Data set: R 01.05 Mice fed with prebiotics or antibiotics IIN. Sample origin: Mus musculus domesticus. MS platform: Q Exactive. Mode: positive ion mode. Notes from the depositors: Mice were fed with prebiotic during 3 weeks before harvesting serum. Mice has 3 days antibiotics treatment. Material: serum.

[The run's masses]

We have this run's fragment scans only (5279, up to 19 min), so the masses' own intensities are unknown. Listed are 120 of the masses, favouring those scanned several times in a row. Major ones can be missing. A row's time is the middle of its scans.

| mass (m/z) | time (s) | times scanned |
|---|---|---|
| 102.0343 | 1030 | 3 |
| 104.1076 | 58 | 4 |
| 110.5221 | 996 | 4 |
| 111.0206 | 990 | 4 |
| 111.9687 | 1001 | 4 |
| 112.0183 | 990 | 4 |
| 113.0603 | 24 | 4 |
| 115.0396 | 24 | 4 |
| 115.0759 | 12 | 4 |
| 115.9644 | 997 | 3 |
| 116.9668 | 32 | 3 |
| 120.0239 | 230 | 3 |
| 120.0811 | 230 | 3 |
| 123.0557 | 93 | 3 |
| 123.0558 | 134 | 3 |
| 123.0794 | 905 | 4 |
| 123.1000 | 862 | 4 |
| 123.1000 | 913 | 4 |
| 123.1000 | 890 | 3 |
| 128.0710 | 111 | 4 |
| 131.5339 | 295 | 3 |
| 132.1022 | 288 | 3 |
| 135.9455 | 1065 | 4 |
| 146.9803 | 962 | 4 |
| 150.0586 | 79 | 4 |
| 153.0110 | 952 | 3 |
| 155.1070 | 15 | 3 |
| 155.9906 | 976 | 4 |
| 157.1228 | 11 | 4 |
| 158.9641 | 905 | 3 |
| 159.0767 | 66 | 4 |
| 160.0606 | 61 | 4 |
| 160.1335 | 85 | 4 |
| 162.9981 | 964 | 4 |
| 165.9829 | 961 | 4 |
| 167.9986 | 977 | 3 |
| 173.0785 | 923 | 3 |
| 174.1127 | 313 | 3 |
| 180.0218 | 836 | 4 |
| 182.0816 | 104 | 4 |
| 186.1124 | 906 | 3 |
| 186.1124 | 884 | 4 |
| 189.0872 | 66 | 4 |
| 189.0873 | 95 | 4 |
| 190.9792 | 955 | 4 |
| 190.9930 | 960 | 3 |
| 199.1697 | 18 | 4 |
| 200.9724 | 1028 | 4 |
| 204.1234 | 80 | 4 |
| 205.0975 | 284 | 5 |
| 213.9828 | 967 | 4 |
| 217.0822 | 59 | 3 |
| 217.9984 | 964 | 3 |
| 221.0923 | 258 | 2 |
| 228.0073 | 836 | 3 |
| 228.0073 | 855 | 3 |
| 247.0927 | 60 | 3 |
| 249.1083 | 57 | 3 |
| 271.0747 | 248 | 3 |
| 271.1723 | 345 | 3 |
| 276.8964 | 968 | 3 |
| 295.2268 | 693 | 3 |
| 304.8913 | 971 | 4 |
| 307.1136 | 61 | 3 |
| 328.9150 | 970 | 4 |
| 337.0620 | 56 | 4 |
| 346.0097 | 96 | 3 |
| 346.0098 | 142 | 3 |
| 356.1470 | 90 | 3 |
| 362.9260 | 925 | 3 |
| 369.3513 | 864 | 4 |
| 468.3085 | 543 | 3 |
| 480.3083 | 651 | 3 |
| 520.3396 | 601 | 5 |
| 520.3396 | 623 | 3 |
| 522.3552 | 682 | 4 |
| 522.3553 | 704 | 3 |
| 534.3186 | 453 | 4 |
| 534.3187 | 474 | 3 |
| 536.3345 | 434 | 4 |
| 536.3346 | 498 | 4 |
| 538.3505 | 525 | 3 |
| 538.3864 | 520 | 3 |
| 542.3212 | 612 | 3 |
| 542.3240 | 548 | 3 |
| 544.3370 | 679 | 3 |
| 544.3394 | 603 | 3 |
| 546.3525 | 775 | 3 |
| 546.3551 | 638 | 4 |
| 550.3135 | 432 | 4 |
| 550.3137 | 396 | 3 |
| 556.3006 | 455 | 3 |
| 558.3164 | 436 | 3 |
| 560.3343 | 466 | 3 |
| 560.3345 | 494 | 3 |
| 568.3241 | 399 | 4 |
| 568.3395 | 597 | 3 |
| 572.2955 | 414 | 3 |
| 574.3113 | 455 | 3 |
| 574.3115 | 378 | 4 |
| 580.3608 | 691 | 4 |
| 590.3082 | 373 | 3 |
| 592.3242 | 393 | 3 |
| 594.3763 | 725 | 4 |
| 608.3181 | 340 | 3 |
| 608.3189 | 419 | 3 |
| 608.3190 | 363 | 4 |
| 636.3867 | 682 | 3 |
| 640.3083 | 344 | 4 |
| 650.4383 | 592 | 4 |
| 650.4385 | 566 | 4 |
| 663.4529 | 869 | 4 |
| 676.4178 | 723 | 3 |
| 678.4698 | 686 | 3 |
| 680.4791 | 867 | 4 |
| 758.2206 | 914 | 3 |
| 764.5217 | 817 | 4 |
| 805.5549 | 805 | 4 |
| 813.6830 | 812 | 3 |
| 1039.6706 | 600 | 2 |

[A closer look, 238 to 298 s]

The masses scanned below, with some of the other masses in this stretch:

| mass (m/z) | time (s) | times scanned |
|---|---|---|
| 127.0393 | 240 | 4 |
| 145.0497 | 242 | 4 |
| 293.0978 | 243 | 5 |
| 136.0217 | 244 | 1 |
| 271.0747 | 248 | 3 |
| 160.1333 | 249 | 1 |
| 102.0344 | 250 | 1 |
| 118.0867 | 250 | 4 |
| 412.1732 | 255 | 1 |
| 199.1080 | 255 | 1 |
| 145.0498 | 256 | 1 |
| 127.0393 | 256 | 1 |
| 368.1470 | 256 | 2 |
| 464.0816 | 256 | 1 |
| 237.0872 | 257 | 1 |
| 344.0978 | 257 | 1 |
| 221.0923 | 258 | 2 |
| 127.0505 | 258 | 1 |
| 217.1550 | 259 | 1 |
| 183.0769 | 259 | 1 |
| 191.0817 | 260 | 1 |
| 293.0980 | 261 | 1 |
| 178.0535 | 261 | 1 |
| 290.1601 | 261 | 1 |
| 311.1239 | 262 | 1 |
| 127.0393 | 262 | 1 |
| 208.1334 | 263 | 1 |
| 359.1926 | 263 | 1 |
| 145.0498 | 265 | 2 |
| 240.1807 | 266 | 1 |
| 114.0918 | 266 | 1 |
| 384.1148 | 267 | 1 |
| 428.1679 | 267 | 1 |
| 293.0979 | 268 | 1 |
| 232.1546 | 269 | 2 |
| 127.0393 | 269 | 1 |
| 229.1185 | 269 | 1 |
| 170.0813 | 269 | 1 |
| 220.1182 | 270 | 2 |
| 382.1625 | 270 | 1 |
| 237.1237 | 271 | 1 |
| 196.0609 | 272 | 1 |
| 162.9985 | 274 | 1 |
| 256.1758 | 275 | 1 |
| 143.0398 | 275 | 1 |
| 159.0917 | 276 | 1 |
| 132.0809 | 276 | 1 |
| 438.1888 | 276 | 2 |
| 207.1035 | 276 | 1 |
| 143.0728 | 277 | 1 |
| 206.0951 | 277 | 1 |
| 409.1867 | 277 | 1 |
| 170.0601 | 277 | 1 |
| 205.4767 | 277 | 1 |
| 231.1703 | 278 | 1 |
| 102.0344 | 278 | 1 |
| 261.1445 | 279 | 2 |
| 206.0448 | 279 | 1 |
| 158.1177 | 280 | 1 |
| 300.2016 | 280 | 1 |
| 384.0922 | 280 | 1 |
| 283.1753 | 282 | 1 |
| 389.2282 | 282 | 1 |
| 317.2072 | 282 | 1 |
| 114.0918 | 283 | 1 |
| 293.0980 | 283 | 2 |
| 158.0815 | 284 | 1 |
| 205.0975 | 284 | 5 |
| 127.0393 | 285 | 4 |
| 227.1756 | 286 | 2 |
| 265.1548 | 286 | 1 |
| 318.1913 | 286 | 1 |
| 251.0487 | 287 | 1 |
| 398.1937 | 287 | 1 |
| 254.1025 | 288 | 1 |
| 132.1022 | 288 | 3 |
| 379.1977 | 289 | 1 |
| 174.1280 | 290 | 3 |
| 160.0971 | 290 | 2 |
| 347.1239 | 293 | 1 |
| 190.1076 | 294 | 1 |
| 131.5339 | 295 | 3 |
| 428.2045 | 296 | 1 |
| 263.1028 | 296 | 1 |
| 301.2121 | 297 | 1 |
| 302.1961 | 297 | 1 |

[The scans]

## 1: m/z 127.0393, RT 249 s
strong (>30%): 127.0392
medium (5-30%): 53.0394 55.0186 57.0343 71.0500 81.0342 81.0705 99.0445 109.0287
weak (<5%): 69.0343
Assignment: Ion formula C6H7O3+; adduct and structure open. Confidence 1.00. Class: Pyrans.
Assigned peaks:
  53.0394 = C4H5+ (loss of C2H2O3)
  55.0186 = C3H3O+ (loss of C3H4O2)
  57.0343 = C3H5O+ (loss of C3H2O2)
  69.0343 = C4H5O+ (loss of C2H2O2)
  71.0500 = C4H7O+ (loss of C2O2)
  81.0342 = C5H5O+ (loss of CH2O2)
  99.0445 = C5H7O2+ (loss of CO)
  109.0287 = C6H5O2+ (loss of H2O)
  127.0392 = C6H7O3+ (precursor)

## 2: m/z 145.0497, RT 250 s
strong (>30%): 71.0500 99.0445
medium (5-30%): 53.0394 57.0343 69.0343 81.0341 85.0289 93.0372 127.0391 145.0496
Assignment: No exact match. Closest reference: Monomethyl glutaric acid, COC(=O)CCCC(=O)O ([M+H-H2O]+ 129.0546), shifted by +15.9949 (+O). That gives C6H9O4+. Suggests an extra oxygen (hydroxylated or oxidized form). The formula is firmer than the structure.
Assigned peaks:
  53.0394 = C4H5+ (loss of C2H4O4)
  57.0343 = C3H5O+ (loss of C3H4O3)
  69.0343 = C4H5O+ (loss of C2H4O3)
  71.0500 = C4H7O+ (loss of C2H2O3)
  81.0341 = C5H5O+ (loss of CH2O2 + H2O)
  85.0289 = C4H5O2+ (loss of C2H4O2)
  99.0445 = C5H7O2+ (loss of CH2O2)
  127.0391 = C6H7O3+ (loss of H2O)
  145.0496 = C6H9O4+ (precursor)

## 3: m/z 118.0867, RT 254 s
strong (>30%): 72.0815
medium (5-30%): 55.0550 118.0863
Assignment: Ion formula C5H12NO2+; adduct and structure open. Confidence 1.00. Class: Carboxylic acids and derivatives.
Assigned peaks:
  55.0550 = C4H7+ (loss of CH5NO2)
  72.0815 = C4H10N+ (loss of CH2O2)
  118.0863 = C5H12NO2+ (precursor)

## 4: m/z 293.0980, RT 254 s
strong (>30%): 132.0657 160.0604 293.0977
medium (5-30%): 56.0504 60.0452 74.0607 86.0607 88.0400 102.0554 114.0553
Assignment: Putatively EDTA (C10H16N2O8, [M+H]+): O=C(O)CN(CCN(CC(=O)O)CC(=O)O)CC(=O)O. Belongs to Organic acids and derivatives > Carboxylic acids and derivatives.
Assigned peaks:
  56.0504 = C3H6N+
  60.0452 = C2H6NO+
  74.0607 = C3H8NO+
  86.0607 = C4H8NO+
  88.0400 = C3H6NO2+
  102.0554 = C4H8NO2+
  114.0553 = C5H8NO2+
  132.0657 = C5H10NO3+
  160.0604 = C6H10NO4+ (piece *CCN(CC(=O)O)CC(=O)O)
  293.0977 = C10H17N2O8+ (precursor)

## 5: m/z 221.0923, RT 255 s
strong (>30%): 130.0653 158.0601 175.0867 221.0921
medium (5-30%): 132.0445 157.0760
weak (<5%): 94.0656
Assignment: Likely formula C11H12N2O3 ([M+H]+, ion C11H13N2O3+). Confidence 0.97. Class: Indoles and derivatives.
Chance of each structure for C11H12N2O3 [M+H]+:
  Oxindolylalanine, NC(CC1C(=O)Nc2ccccc21)C(=O)O, p=0.44
  O=C(O)C1CC2c3ccccc3NOC2N1, p=0.04
  2-(3-amino-2-oxo-3,4-dihydro-1H-quinolin-4-yl)acetic acid, NC1C(=O)Nc2ccccc2C1CC(=O)O, p=0.04
  O=C(O)C1CC2(O)c3ccccc3NC2N1, p=0.03
  something else, p=0.45
Assigned peaks:
  94.0656 = C6H8N+
  130.0653 = C9H8N+ (loss of C2H5NO3)
  132.0445 = C8H6NO+ (loss of C3H7NO2)
  157.0760 = C10H9N2+ (loss of CH2O2 + H2O)
  158.0601 = C10H8NO+ (loss of CH5NO2)
  175.0867 = C10H11N2O+ (loss of CH2O2)
  221.0921 = C11H13N2O3+ (precursor)

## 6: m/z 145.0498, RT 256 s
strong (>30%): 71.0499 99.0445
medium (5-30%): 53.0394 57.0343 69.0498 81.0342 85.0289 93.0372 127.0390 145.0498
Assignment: Ion formula C6H9O4+; adduct and structure open. Confidence 1.00.
Assigned peaks:
  53.0394 = C4H5+ (loss of C2H4O4)
  57.0343 = C3H5O+ (loss of C3H4O3)
  71.0499 = C4H7O+ (loss of C2H2O3)
  81.0342 = C5H5O+ (loss of CH2O2 + H2O)
  85.0289 = C4H5O2+ (loss of C2H4O2)
  99.0445 = C5H7O2+ (loss of CH2O2)
  127.0390 = C6H7O3+ (loss of H2O)
  145.0498 = C6H9O4+ (precursor)

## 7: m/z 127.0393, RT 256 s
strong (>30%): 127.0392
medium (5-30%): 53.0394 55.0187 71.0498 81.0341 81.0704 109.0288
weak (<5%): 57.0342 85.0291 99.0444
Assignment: Ion formula C6H7O3+; adduct and structure open. Confidence 1.00. Class: Pyrans.
Assigned peaks:
  53.0394 = C4H5+ (loss of C2H2O3)
  55.0187 = C3H3O+ (loss of C3H4O2)
  57.0342 = C3H5O+ (loss of C3H2O2)
  71.0498 = C4H7O+ (loss of C2O2)
  81.0341 = C5H5O+ (loss of CH2O2)
  85.0291 = C4H5O2+ (loss of C2H2O)
  99.0444 = C5H7O2+ (loss of CO)
  109.0288 = C6H5O2+ (loss of H2O)
  127.0392 = C6H7O3+ (precursor)

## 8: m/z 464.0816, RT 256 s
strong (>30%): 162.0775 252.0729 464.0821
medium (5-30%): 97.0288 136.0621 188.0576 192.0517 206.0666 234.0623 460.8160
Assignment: [M+H]+ of 2-[[9-[(2S,3S,4R,5R)-3,4-dihydroxy-5-(phosphonooxymethyl)oxolan-2-yl]purin-6-yl]amino]butanedioic acid (C14H18N5O11P); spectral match. O=C(O)CC(Nc1ncnc2c1ncn2C1OC(COP(=O)(O)O)C(O)C1O)C(=O)O. (Nucleosides, nucleotides, and analogues > Purine nucleotides).
Assigned peaks:
  97.0288 = C5H5O2+
  136.0621 = C5H6N5+ protonated adenine
  188.0576 = C8H6N5O+
  464.0821 = C14H19N5O11P+ (precursor)

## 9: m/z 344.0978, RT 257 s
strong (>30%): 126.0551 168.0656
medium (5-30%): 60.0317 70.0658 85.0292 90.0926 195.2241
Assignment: Ion formula C14H18NO9+; adduct and structure open. Confidence 0.99. Class: Organooxygen compounds.
Assigned peaks:
  70.0658 = C4H8N+
  85.0292 = C4H5O2+
  90.0926 = C4H12NO+
  126.0551 = C6H8NO2+
  168.0656 = C8H10NO3+

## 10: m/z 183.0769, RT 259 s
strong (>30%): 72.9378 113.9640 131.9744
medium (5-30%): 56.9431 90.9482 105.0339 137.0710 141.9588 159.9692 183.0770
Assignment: Tentative composition C8H11N2O3+. This spectrum alone may not be enough to confirm it. Some main peaks are unassigned, so the spectrum may be mixed.

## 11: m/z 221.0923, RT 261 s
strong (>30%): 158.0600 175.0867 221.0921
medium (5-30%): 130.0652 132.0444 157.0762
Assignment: Likely formula C11H12N2O3 ([M+H]+, ion C11H13N2O3+). Confidence 0.97. Class: Indoles and derivatives.
Chance of each structure for C11H12N2O3 [M+H]+:
  Oxindolylalanine, NC(CC1C(=O)Nc2ccccc21)C(=O)O, p=0.44
  O=C(O)C1CC2c3ccccc3NOC2N1, p=0.04
  2-(3-amino-2-oxo-3,4-dihydro-1H-quinolin-4-yl)acetic acid, NC1C(=O)Nc2ccccc2C1CC(=O)O, p=0.04
  O=C(O)C1CC2(O)c3ccccc3NC2N1, p=0.03
  something else, p=0.45
Assigned peaks:
  130.0652 = C9H8N+ (loss of C2H5NO3)
  132.0444 = C8H6NO+ (loss of C3H7NO2)
  157.0762 = C10H9N2+ (loss of CH2O2 + H2O)
  158.0600 = C10H8NO+ (loss of CH5NO2)
  175.0867 = C10H11N2O+ (loss of CH2O2)
  221.0921 = C11H13N2O3+ (precursor)

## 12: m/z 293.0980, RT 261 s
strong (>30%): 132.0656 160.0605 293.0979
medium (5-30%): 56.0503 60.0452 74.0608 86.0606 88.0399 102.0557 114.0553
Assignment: Neutral formula C10H16N2O8 ([M+H]+); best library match EDTA, SMILES O=C(O)CN(CCN(CC(=O)O)CC(=O)O)CC(=O)O. Belongs to Carboxylic acids and derivatives.
Assigned peaks:
  56.0503 = C3H6N+
  60.0452 = C2H6NO+
  74.0608 = C3H8NO+
  86.0606 = C4H8NO+
  88.0399 = C3H6NO2+
  102.0557 = C4H8NO2+
  114.0553 = C5H8NO2+
  132.0656 = C5H10NO3+
  160.0605 = C6H10NO4+ (piece *CCN(CC(=O)O)CC(=O)O)
  293.0979 = C10H17N2O8+ (precursor)

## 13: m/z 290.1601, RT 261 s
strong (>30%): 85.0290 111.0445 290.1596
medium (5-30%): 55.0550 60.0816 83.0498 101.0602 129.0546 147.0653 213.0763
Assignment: CAR 6:1;O2, C13H23NO6, [M+H]+ (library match). Compound class: acylcarnitine.
Assigned peaks:
  55.0550 = C4H7+
  60.0816 = C3H10N+
  83.0498 = C5H7O+
  85.0290 = C4H5O2+
  101.0602 = C5H9O2+
  111.0445 = C6H7O2+
  129.0546 = C6H9O3+
  213.0763 = C10H13O5+
  290.1596 = C13H24NO6+ (precursor)

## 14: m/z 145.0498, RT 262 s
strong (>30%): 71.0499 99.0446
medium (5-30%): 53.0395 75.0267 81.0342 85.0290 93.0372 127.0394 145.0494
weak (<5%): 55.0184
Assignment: Ion formula C6H9O4+; adduct and structure open. Confidence 1.00.
Assigned peaks:
  53.0395 = C4H5+ (loss of C2H4O4)
  55.0184 = C3H3O+ (loss of C3H6O3)
  71.0499 = C4H7O+ (loss of C2H2O3)
  81.0342 = C5H5O+ (loss of CH2O2 + H2O)
  85.0290 = C4H5O2+ (loss of C2H4O2)
  99.0446 = C5H7O2+ (loss of CH2O2)
  127.0394 = C6H7O3+ (loss of H2O)
  145.0494 = C6H9O4+ (precursor)

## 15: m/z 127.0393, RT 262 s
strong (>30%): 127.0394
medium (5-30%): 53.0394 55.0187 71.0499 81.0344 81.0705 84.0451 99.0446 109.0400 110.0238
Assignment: Ion formula C6H7O3+; adduct and structure open. Confidence 1.00. Class: Pyrans.
Assigned peaks:
  53.0394 = C4H5+ (loss of C2H2O3)
  55.0187 = C3H3O+ (loss of C3H4O2)
  71.0499 = C4H7O+ (loss of C2O2)
  81.0344 = C5H5O+ (loss of CH2O2)
  99.0446 = C5H7O2+ (loss of CO)
  127.0394 = C6H7O3+ (precursor)

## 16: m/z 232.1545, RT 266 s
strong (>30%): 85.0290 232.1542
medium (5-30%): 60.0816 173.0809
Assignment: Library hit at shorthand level: CAR 4:0 | C11H22NO4 | [M]+. The spectrum gives chain length, not branching or attachment site. (acylcarnitine).
Assigned peaks:
  60.0816 = C3H10N+
  85.0290 = C4H5O2+
  173.0809 = C8H13O4+ (loss of C3H9N)
  232.1542 = C11H22NO4+ (precursor)

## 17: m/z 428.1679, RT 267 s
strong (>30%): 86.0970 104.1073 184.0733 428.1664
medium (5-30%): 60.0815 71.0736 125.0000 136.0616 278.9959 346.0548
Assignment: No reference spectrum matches. Formula candidates: C21H27NNaO7+, score 0.41.

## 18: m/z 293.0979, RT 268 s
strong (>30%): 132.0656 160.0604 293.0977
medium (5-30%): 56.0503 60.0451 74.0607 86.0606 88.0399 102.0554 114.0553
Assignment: Putatively EDTA (C10H16N2O8, [M+H]+): N(CCN(CC(=O)O)CC(=O)O)(CC(=O)O)CC(=O)O. Belongs to Organic acids and derivatives / Carboxylic acids and derivatives.
Assigned peaks:
  56.0503 = C3H6N+
  60.0451 = C2H6NO+
  74.0607 = C3H8NO+
  86.0606 = C4H8NO+
  88.0399 = C3H6NO2+
  102.0554 = C4H8NO2+
  114.0553 = C5H8NO2+
  132.0656 = C5H10NO3+
  160.0604 = C6H10NO4+ (piece *CCN(CC(=O)O)CC(=O)O)
  293.0977 = C10H17N2O8+ (precursor)

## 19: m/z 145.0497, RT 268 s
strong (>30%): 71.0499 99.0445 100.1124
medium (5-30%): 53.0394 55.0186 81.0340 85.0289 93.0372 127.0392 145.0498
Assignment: Ion formula C6H9O4+; adduct and structure open. Confidence 1.00.
Assigned peaks:
  53.0394 = C4H5+ (loss of C2H4O4)
  55.0186 = C3H3O+ (loss of C3H6O3)
  71.0499 = C4H7O+ (loss of C2H2O3)
  81.0340 = C5H5O+ (loss of CH2O2 + H2O)
  85.0289 = C4H5O2+ (loss of C2H4O2)
  99.0445 = C5H7O2+ (loss of CH2O2)
  127.0392 = C6H7O3+ (loss of H2O)
  145.0498 = C6H9O4+ (precursor)

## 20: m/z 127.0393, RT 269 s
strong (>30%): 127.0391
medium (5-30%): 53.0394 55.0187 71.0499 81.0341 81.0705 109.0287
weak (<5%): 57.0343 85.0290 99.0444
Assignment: Ion formula C6H7O3+; adduct and structure open. Confidence 1.00. Class: Pyrans.
Assigned peaks:
  53.0394 = C4H5+ (loss of C2H2O3)
  55.0187 = C3H3O+ (loss of C3H4O2)
  57.0343 = C3H5O+ (loss of C3H2O2)
  71.0499 = C4H7O+ (loss of C2O2)
  81.0341 = C5H5O+ (loss of CH2O2)
  85.0290 = C4H5O2+ (loss of C2H2O)
  99.0444 = C5H7O2+ (loss of CO)
  109.0287 = C6H5O2+ (loss of H2O)
  127.0391 = C6H7O3+ (precursor)

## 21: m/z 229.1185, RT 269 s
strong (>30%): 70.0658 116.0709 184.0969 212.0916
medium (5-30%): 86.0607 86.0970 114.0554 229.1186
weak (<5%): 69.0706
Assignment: Likely formula C10H16N2O4 ([M+H]+, ion C10H17N2O4+). Confidence 0.96. Class: Carboxylic acids and derivatives.
Chance of each structure for C10H16N2O4 [M+H]+:
  CC(CC(N)=O)C(=O)N1CCCC1C(=O)O, p=0.43
  Hydroxyprolyl-Proline, O=C(O)C1CCCN1C(=O)C1CC(O)CN1, p=0.06
  NC(=O)CCCC(=O)N1CCCC1C(=O)O (in silico), p=0.04
  1-[(2S)-2-acetamidopropanoyl]pyrrolidine-2-carboxylic acid, CC(=O)NC(C)C(=O)N1CCCC1C(=O)O, p=0.03
  something else, p=0.44
Assigned peaks:
  69.0706 = C5H9+
  70.0658 = C4H8N+
  86.0607 = C4H8NO+
  86.0970 = C5H12N+
  114.0554 = C5H8NO2+
  116.0709 = C5H10NO2+
  184.0969 = C9H14NO3+ (loss of CH3NO)
  212.0916 = C10H14NO4+ (loss of NH3)
  229.1186 = C10H17N2O4+ (precursor)

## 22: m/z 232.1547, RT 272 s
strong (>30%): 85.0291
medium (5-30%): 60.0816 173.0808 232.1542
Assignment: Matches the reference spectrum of CAR 4:0: C11H22NO4, ion [M]+. Branching and the place of the chain on the backbone are not determined. Compound class: acylcarnitine.
Assigned peaks:
  60.0816 = C3H10N+
  85.0291 = C4H5O2+
  173.0808 = C8H13O4+ (loss of C3H9N)
  232.1542 = C11H22NO4+ (precursor)

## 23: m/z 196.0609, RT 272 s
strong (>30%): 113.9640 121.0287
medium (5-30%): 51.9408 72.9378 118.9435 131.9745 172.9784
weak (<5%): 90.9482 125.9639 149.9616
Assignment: Ion formula C9H10NO4+; adduct and structure open. Confidence 1.00.
Assigned peaks:
  121.0287 = C7H5O2+ (loss of C2H5NO2)

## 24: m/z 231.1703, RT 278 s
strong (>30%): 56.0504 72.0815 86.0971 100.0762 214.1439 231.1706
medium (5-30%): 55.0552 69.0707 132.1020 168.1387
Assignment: Likely formula C11H22N2O3 ([M+H]+, ion C11H23N2O3+). Confidence 0.97. Class: Carboxylic acids and derivatives.
Chance of each structure for C11H22N2O3 [M+H]+:
  Valylleucine, CC(C)CC(NC(=O)C(N)C(C)C)C(=O)O, p=0.15
  ValylIsoleucine, CCC(C)C(NC(=O)C(N)C(C)C)C(=O)O, p=0.09
  something else, p=0.76
Assigned peaks:
  55.0552 = C4H7+
  56.0504 = C3H6N+
  69.0707 = C5H9+
  72.0815 = C4H10N+
  86.0971 = C5H12N+
  100.0762 = C5H10NO+
  132.1020 = C6H14NO2+ (loss of C5H9NO)
  168.1387 = C10H18NO+ (loss of CH5NO2)
  214.1439 = C11H20NO3+ (loss of NH3)
  231.1706 = C11H23N2O3+ (precursor)

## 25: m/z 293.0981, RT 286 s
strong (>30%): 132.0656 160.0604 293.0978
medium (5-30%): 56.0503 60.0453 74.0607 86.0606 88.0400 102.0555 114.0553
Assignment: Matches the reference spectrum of EDTA. Formula C10H16N2O8, ion [M+H]+, structure O=C(O)CN(CCN(CC(=O)O)CC(=O)O)CC(=O)O. Compound class: Organic acids and derivatives > Carboxylic acids and derivatives.
Assigned peaks:
  56.0503 = C3H6N+
  60.0453 = C2H6NO+
  74.0607 = C3H8NO+
  86.0606 = C4H8NO+
  88.0400 = C3H6NO2+
  102.0555 = C4H8NO2+
  114.0553 = C5H8NO2+
  132.0656 = C5H10NO3+
  160.0604 = C6H10NO4+ (piece *CCN(CC(=O)O)CC(=O)O)
  293.0978 = C10H17N2O8+ (precursor)

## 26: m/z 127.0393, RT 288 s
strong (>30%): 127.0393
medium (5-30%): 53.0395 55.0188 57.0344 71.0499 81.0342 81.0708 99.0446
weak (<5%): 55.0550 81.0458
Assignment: Ion formula C6H7O3+; adduct and structure open. Confidence 1.00. Class: Pyrans.
Assigned peaks:
  53.0395 = C4H5+ (loss of C2H2O3)
  55.0188 = C3H3O+ (loss of C3H4O2)
  55.0550 = C4H7+ (loss of C2O3)
  57.0344 = C3H5O+ (loss of C3H2O2)
  71.0499 = C4H7O+ (loss of C2O2)
  81.0342 = C5H5O+ (loss of CH2O2)
  99.0446 = C5H7O2+ (loss of CO)
  127.0393 = C6H7O3+ (precursor)

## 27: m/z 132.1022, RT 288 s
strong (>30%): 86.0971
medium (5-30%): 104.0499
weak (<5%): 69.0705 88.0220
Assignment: Likely formula C6H13NO2 ([M+H]+, ion C6H14NO2+). Confidence 0.99. Class: Carboxylic acids and derivatives.
Chance of each structure for C6H13NO2 [M+H]+:
  Leucine, CC(C)CC(N)C(=O)O, p=0.09
  Isoleucine, CCC(C)C(N)C(=O)O, p=0.05
  Norleucine, CCCCC(N)C(=O)O, p=0.04
  something else, p=0.82
Assigned peaks:
  69.0705 = C5H9+ (loss of CH5NO2)
  86.0971 = C5H12N+ (loss of CH2O2)

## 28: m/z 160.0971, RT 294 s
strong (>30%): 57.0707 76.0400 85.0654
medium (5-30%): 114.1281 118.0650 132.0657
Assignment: Likely formula C7H13NO3 ([M+H]+, ion C7H14NO3+). Confidence 0.98. Class: Carboxylic acids and derivatives.
Chance of each structure for C7H13NO3 [M+H]+:
  Gly-C5:0, CCCCC(=O)NCC(=O)O, p=0.11
  something else, p=0.89
Assigned peaks:
  57.0707 = C4H9+
  76.0400 = C2H6NO2+ (loss of C5H8O)
  85.0654 = C5H9O+ (loss of C2H5NO2)
  132.0657 = C5H10NO3+ (loss of C2H4)

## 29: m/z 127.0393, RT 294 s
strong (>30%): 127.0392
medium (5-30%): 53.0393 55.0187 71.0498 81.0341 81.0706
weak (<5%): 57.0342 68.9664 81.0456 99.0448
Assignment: Ion formula C6H7O3+; adduct and structure open. Confidence 1.00. Class: Pyrans.
Assigned peaks:
  53.0393 = C4H5+ (loss of C2H2O3)
  55.0187 = C3H3O+ (loss of C3H4O2)
  57.0342 = C3H5O+ (loss of C3H2O2)
  71.0498 = C4H7O+ (loss of C2O2)
  81.0341 = C5H5O+ (loss of CH2O2)
  99.0448 = C5H7O2+ (loss of CO)
  127.0392 = C6H7O3+ (precursor)

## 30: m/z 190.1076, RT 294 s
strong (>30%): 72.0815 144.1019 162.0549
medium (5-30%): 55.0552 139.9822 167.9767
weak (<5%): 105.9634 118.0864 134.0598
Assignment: Tentative composition C8H16NO4+. This ion alone may not settle the call. Confidence 0.88.
Assigned peaks:
  55.0552 = C4H7+
  72.0815 = C4H10N+
  118.0864 = C5H12NO2+ (loss of C3H4O2)
  144.1019 = C7H14NO2+ (loss of CH2O2)

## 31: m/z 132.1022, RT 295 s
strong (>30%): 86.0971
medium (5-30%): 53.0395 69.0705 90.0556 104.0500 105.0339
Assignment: Likely formula C6H13NO2 ([M+H]+, ion C6H14NO2+). Confidence 0.97. Class: Carboxylic acids and derivatives.
Chance of each structure for C6H13NO2 [M+H]+:
  Leucine, CC(C)CC(N)C(=O)O, p=0.09
  Isoleucine, CCC(C)C(N)C(=O)O, p=0.05
  Norleucine, CCCCC(N)C(=O)O, p=0.04
  something else, p=0.82
Assigned peaks:
  53.0395 = C4H5+
  69.0705 = C5H9+ (loss of CH5NO2)
  86.0971 = C5H12N+ (loss of CH2O2)
  90.0556 = C3H8NO2+ (loss of C3H6)

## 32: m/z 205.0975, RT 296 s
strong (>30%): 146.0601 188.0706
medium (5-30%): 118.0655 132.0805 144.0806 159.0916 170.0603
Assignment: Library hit: Tryptophan; C11H12N2O2; [M+H]+; c12ccccc1c(CC(N)C(=O)O)c[nH]2. Could also be O=C(O)CNCc1c[nH]c2ccccc12. Class: Organoheterocyclic compounds / Indoles and derivatives.
Assigned peaks:
  118.0655 = C8H8N+ (loss of C3H5NO2)
  132.0805 = C9H10N+ (loss of C2H3NO2)
  144.0806 = C10H10N+ (loss of CH3NO2)
  146.0601 = C9H8NO+ (loss of C2H5NO)
  159.0916 = C10H11N2+ (loss of CH2O2)
  170.0603 = C11H8NO+ (loss of H2O + NH3)
  188.0706 = C11H10NO2+ (loss of NH3)

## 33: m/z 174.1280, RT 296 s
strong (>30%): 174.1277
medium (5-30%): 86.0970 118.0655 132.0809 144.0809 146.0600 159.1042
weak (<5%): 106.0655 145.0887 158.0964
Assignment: C12H15N, [M+H]+: 2,2,4-Trimethyl-1,2-dihydroquinoline or an isomer (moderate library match). CC1=CC(C)(C)Nc2ccccc21. Class: Organoheterocyclic compounds > Quinolines and derivatives.
Assigned peaks:
  118.0655 = C8H8N+ (loss of C4H8)
  132.0809 = C9H10N+ (loss of C3H6)
  144.0809 = C10H10N+ (loss of C2H6)
  145.0887 = C10H11N+•
  158.0964 = C11H12N+ (loss of CH4)
  159.1042 = C11H13N+•
  174.1277 = C12H16N+ (precursor)

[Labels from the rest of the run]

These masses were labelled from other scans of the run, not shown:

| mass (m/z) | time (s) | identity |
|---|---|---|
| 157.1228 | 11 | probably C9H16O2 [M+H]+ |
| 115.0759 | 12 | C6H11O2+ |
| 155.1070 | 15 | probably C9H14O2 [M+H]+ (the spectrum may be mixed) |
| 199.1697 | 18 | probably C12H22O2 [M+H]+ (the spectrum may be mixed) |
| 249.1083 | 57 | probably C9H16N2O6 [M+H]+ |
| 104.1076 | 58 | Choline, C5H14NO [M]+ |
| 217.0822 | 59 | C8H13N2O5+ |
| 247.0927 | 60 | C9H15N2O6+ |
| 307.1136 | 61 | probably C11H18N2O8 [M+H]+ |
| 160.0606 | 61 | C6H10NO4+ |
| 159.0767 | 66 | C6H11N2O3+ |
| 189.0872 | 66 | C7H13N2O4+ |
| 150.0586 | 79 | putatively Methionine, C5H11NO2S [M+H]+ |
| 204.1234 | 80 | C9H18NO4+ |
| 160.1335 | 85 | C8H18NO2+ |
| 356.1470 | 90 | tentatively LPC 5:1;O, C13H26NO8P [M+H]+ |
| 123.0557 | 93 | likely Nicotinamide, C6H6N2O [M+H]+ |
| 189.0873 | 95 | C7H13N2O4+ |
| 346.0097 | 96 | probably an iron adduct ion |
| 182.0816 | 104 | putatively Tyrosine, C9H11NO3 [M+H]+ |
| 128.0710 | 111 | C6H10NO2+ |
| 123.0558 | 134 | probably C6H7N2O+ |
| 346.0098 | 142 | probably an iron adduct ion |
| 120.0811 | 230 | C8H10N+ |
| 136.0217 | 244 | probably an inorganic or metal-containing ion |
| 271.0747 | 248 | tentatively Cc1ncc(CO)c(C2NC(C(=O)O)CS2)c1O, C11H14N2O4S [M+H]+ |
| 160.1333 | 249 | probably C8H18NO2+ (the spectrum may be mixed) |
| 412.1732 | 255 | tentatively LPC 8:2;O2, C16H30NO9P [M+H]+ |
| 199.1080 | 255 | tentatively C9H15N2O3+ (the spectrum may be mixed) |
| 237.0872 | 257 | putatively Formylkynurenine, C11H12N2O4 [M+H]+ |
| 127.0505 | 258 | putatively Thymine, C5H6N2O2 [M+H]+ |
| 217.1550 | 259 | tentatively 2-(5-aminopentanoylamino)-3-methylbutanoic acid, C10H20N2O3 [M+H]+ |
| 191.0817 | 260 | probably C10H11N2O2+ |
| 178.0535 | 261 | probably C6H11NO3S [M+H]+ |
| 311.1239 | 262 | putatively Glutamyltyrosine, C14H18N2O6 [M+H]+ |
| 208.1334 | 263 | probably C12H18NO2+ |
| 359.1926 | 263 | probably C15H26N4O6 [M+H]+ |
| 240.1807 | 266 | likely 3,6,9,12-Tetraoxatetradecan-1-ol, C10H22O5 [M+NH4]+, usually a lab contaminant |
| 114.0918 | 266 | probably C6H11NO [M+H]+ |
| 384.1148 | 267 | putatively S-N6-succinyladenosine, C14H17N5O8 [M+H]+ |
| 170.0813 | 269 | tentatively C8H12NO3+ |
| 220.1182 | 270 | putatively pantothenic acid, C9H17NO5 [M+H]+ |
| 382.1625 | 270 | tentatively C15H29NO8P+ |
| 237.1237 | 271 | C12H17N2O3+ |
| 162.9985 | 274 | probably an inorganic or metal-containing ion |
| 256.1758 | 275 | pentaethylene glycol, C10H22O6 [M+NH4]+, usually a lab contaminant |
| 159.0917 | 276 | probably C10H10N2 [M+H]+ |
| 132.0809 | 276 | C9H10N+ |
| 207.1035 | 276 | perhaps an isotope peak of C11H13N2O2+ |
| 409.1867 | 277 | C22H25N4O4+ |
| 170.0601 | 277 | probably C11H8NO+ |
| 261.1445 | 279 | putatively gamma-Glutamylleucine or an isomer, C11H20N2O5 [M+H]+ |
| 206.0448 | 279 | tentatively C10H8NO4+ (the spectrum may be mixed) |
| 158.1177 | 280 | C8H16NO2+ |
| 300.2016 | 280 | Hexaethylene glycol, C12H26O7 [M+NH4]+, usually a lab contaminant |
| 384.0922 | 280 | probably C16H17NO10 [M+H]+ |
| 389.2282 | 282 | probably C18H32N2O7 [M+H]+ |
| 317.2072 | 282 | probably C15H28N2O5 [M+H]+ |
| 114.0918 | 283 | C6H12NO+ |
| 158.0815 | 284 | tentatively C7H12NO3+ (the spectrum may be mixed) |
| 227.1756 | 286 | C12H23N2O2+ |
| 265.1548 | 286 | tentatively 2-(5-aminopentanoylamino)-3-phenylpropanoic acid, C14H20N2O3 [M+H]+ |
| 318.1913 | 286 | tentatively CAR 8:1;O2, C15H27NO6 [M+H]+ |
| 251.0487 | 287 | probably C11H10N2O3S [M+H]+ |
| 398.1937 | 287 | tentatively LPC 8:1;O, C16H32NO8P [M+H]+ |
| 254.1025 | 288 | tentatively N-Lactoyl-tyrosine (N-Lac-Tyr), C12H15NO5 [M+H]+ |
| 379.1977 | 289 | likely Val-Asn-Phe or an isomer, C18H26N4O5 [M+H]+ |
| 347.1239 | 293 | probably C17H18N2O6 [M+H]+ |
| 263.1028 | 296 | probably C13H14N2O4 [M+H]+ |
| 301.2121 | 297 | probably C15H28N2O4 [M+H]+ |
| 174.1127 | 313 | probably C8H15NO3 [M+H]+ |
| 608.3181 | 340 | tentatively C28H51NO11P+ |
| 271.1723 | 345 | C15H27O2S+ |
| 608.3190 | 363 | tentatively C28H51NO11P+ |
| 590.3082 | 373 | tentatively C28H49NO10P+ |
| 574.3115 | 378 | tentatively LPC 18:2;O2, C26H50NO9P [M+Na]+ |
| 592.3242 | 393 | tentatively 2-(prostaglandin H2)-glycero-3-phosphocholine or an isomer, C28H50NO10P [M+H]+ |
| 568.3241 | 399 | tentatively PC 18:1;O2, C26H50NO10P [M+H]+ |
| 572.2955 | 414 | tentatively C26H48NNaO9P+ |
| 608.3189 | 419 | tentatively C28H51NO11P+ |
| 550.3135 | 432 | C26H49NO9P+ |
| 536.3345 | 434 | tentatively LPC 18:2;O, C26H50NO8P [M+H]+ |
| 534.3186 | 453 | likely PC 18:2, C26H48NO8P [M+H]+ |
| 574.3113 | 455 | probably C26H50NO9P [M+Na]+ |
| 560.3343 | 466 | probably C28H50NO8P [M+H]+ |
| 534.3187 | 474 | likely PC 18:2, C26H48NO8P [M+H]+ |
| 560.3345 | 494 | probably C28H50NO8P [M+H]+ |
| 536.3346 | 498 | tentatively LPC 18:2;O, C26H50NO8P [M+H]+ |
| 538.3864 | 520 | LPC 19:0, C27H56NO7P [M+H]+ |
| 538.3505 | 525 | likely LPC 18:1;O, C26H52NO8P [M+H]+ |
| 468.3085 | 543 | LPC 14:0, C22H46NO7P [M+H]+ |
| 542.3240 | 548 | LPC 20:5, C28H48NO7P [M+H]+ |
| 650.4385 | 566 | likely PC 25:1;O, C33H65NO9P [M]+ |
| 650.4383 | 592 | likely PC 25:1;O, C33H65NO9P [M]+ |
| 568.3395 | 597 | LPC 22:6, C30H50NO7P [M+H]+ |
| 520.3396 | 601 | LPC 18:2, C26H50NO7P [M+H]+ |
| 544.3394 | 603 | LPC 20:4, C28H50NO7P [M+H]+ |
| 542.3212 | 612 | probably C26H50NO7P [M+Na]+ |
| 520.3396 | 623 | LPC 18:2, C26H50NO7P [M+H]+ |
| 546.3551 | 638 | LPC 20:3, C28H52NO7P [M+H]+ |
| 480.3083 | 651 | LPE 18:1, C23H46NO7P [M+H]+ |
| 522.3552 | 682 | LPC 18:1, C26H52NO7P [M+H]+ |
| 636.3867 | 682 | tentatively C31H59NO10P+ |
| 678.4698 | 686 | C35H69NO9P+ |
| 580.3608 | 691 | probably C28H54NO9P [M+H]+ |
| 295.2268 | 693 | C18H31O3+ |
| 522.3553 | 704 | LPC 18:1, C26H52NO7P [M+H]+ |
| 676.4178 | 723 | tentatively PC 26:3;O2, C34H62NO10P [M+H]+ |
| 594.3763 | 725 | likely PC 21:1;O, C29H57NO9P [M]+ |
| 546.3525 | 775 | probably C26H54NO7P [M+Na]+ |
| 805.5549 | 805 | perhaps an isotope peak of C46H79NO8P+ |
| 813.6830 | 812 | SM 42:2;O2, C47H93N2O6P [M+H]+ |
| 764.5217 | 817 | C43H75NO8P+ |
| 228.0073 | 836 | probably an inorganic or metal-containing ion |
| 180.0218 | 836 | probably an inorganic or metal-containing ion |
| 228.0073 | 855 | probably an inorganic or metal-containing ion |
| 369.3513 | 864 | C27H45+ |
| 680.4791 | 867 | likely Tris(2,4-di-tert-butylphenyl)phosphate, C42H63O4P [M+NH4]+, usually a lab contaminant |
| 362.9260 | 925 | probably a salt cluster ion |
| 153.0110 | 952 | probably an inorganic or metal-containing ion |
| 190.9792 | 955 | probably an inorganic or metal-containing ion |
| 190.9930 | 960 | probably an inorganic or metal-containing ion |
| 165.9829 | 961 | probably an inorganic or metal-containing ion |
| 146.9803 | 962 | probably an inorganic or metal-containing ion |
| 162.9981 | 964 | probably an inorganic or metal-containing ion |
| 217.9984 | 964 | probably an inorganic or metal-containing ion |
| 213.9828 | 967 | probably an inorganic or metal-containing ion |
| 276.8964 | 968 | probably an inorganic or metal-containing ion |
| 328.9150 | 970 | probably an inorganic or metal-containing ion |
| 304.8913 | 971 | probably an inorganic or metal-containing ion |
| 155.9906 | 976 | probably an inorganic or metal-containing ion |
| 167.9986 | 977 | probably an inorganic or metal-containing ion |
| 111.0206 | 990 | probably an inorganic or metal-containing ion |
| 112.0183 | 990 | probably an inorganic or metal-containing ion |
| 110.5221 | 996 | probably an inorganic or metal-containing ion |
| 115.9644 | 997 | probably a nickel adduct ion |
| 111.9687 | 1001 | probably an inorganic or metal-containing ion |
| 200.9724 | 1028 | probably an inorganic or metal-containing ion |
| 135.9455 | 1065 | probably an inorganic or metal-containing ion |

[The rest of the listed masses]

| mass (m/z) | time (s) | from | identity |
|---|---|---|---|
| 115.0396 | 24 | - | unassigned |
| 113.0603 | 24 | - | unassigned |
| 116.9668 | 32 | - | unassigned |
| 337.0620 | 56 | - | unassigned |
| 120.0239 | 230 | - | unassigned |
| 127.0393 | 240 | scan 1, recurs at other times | C6H7O3+ (perhaps background, or a peak's tail) |
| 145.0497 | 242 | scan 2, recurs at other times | C6H9O4+ (perhaps background, or a peak's tail) |
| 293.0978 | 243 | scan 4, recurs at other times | putatively EDTA, C10H16N2O8 [M+H]+, usually a lab contaminant (perhaps background, or a peak's tail) |
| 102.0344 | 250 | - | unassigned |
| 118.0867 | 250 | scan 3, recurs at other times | C5H12NO2+ (perhaps background, or a peak's tail) |
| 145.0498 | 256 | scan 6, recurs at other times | C6H9O4+ (perhaps background, or a peak's tail) |
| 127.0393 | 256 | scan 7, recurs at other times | C6H7O3+ (perhaps background, or a peak's tail) |
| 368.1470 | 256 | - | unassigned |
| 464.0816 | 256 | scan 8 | putatively 2-[[9-[(2S,3S,4R,5R)-3,4-dihydroxy-5-(phosphonooxymethyl)oxolan-2-yl]purin-6-yl]amino]butanedioic acid, C14H18N5O11P [M+H]+ |
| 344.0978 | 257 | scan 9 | C14H18NO9+ |
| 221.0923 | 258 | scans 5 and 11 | probably C11H12N2O3 [M+H]+ |
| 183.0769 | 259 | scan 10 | tentatively C8H11N2O3+ (the spectrum may be mixed) |
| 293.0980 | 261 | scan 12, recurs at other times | putatively EDTA, C10H16N2O8 [M+H]+, usually a lab contaminant (perhaps background, or a peak's tail) |
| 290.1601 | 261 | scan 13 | putatively CAR 6:1;O2, C13H23NO6 [M+H]+ |
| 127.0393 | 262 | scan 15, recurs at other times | C6H7O3+ (perhaps background, or a peak's tail) |
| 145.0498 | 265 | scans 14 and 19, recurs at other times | C6H9O4+ (perhaps background, or a peak's tail) |
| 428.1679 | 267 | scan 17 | unassigned |
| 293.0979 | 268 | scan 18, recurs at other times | putatively EDTA, C10H16N2O8 [M+H]+, usually a lab contaminant (perhaps background, or a peak's tail) |
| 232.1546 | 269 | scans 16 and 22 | putatively CAR 4:0, C11H22NO4 [M]+ |
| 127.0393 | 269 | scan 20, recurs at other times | C6H7O3+ (perhaps background, or a peak's tail) |
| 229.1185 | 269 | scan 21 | probably C10H16N2O4 [M+H]+ |
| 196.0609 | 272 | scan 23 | C9H10NO4+ |
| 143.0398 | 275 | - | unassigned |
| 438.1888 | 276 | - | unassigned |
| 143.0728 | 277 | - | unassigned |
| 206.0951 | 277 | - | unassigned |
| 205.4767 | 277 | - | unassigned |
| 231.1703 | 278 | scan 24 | probably C11H22N2O3 [M+H]+ |
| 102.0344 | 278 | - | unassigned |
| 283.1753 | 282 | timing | probably [M+H]+ of the molecule that gives 300.2016 (Hexaethylene glycol), usually a lab contaminant |
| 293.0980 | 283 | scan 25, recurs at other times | putatively EDTA, C10H16N2O8 [M+H]+, usually a lab contaminant (perhaps background, or a peak's tail) |
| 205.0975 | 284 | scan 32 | putatively Tryptophan or an isomer, C11H12N2O2 [M+H]+ |
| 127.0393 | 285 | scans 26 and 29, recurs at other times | C6H7O3+ (perhaps background, or a peak's tail) |
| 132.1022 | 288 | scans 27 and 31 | probably C6H13NO2 [M+H]+ |
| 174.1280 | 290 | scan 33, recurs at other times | tentatively 2,2,4-Trimethyl-1,2-dihydroquinoline or an isomer, C12H15N [M+H]+, usually a lab contaminant (perhaps background, or a peak's tail) |
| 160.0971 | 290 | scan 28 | probably C7H13NO3 [M+H]+ |
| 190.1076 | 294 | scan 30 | tentatively C8H16NO4+ |
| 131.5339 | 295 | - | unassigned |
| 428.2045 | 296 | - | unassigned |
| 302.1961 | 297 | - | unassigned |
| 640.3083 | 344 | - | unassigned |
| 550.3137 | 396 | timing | probably [M+H-H2O]+ of the molecule that gives 568.3241 (tentatively PC 18:1;O2) |
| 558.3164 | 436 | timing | probably [M+Na]+ of the molecule that gives 536.3345 (tentatively LPC 18:2;O) |
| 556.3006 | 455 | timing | probably [M+Na]+ of the molecule that gives 534.3186 (likely PC 18:2) |
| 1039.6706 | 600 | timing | probably [2M+H]+ of the molecule that gives 520.3396 (LPC 18:2) |
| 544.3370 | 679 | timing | probably [M+Na]+ of the molecule that gives 522.3552 (LPC 18:1) |
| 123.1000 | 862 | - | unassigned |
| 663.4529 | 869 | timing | probably [M+H]+ of the molecule that gives 680.4791 (likely Tris(2,4-di-tert-butylphenyl)phosphate), usually a lab contaminant |
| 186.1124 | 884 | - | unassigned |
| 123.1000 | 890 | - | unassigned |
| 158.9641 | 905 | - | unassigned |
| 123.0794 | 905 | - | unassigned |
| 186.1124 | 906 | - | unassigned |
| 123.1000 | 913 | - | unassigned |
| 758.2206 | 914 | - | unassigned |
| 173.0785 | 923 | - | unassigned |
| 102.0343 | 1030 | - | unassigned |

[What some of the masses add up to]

- At 280 s, 2 masses probably come from one molecule, Hexaethylene glycol (C12H26O7), usually a lab contaminant: 300.2016 [M+NH4]+ and 283.1753 [M+H]+.
- At 399 s, 2 masses probably come from one molecule, tentatively PC 18:1;O2 (C26H50NO10P): 568.3241 [M+H]+ and 550.3137 [M+H-H2O]+.
- At 434 s, 2 masses probably come from one molecule, tentatively LPC 18:2;O (C26H50NO8P): 536.3345 [M+H]+ and 558.3164 [M+Na]+.
- At 453 s, 2 masses probably come from one molecule, likely PC 18:2 (C26H48NO8P): 534.3186 [M+H]+ and 556.3006 [M+Na]+.
- At 601 s, 2 masses probably come from one molecule, LPC 18:2 (C26H50NO7P): 520.3396 [M+H]+ and 1039.6706 [2M+H]+.
- At 682 s, 2 masses probably come from one molecule, LPC 18:1 (C26H52NO7P): 522.3552 [M+H]+ and 544.3370 [M+Na]+.
- At 867 s, 2 masses probably come from one molecule, likely Tris(2,4-di-tert-butylphenyl)phosphate (C42H63O4P), usually a lab contaminant: 680.4791 [M+NH4]+ and 663.4529 [M+H]+.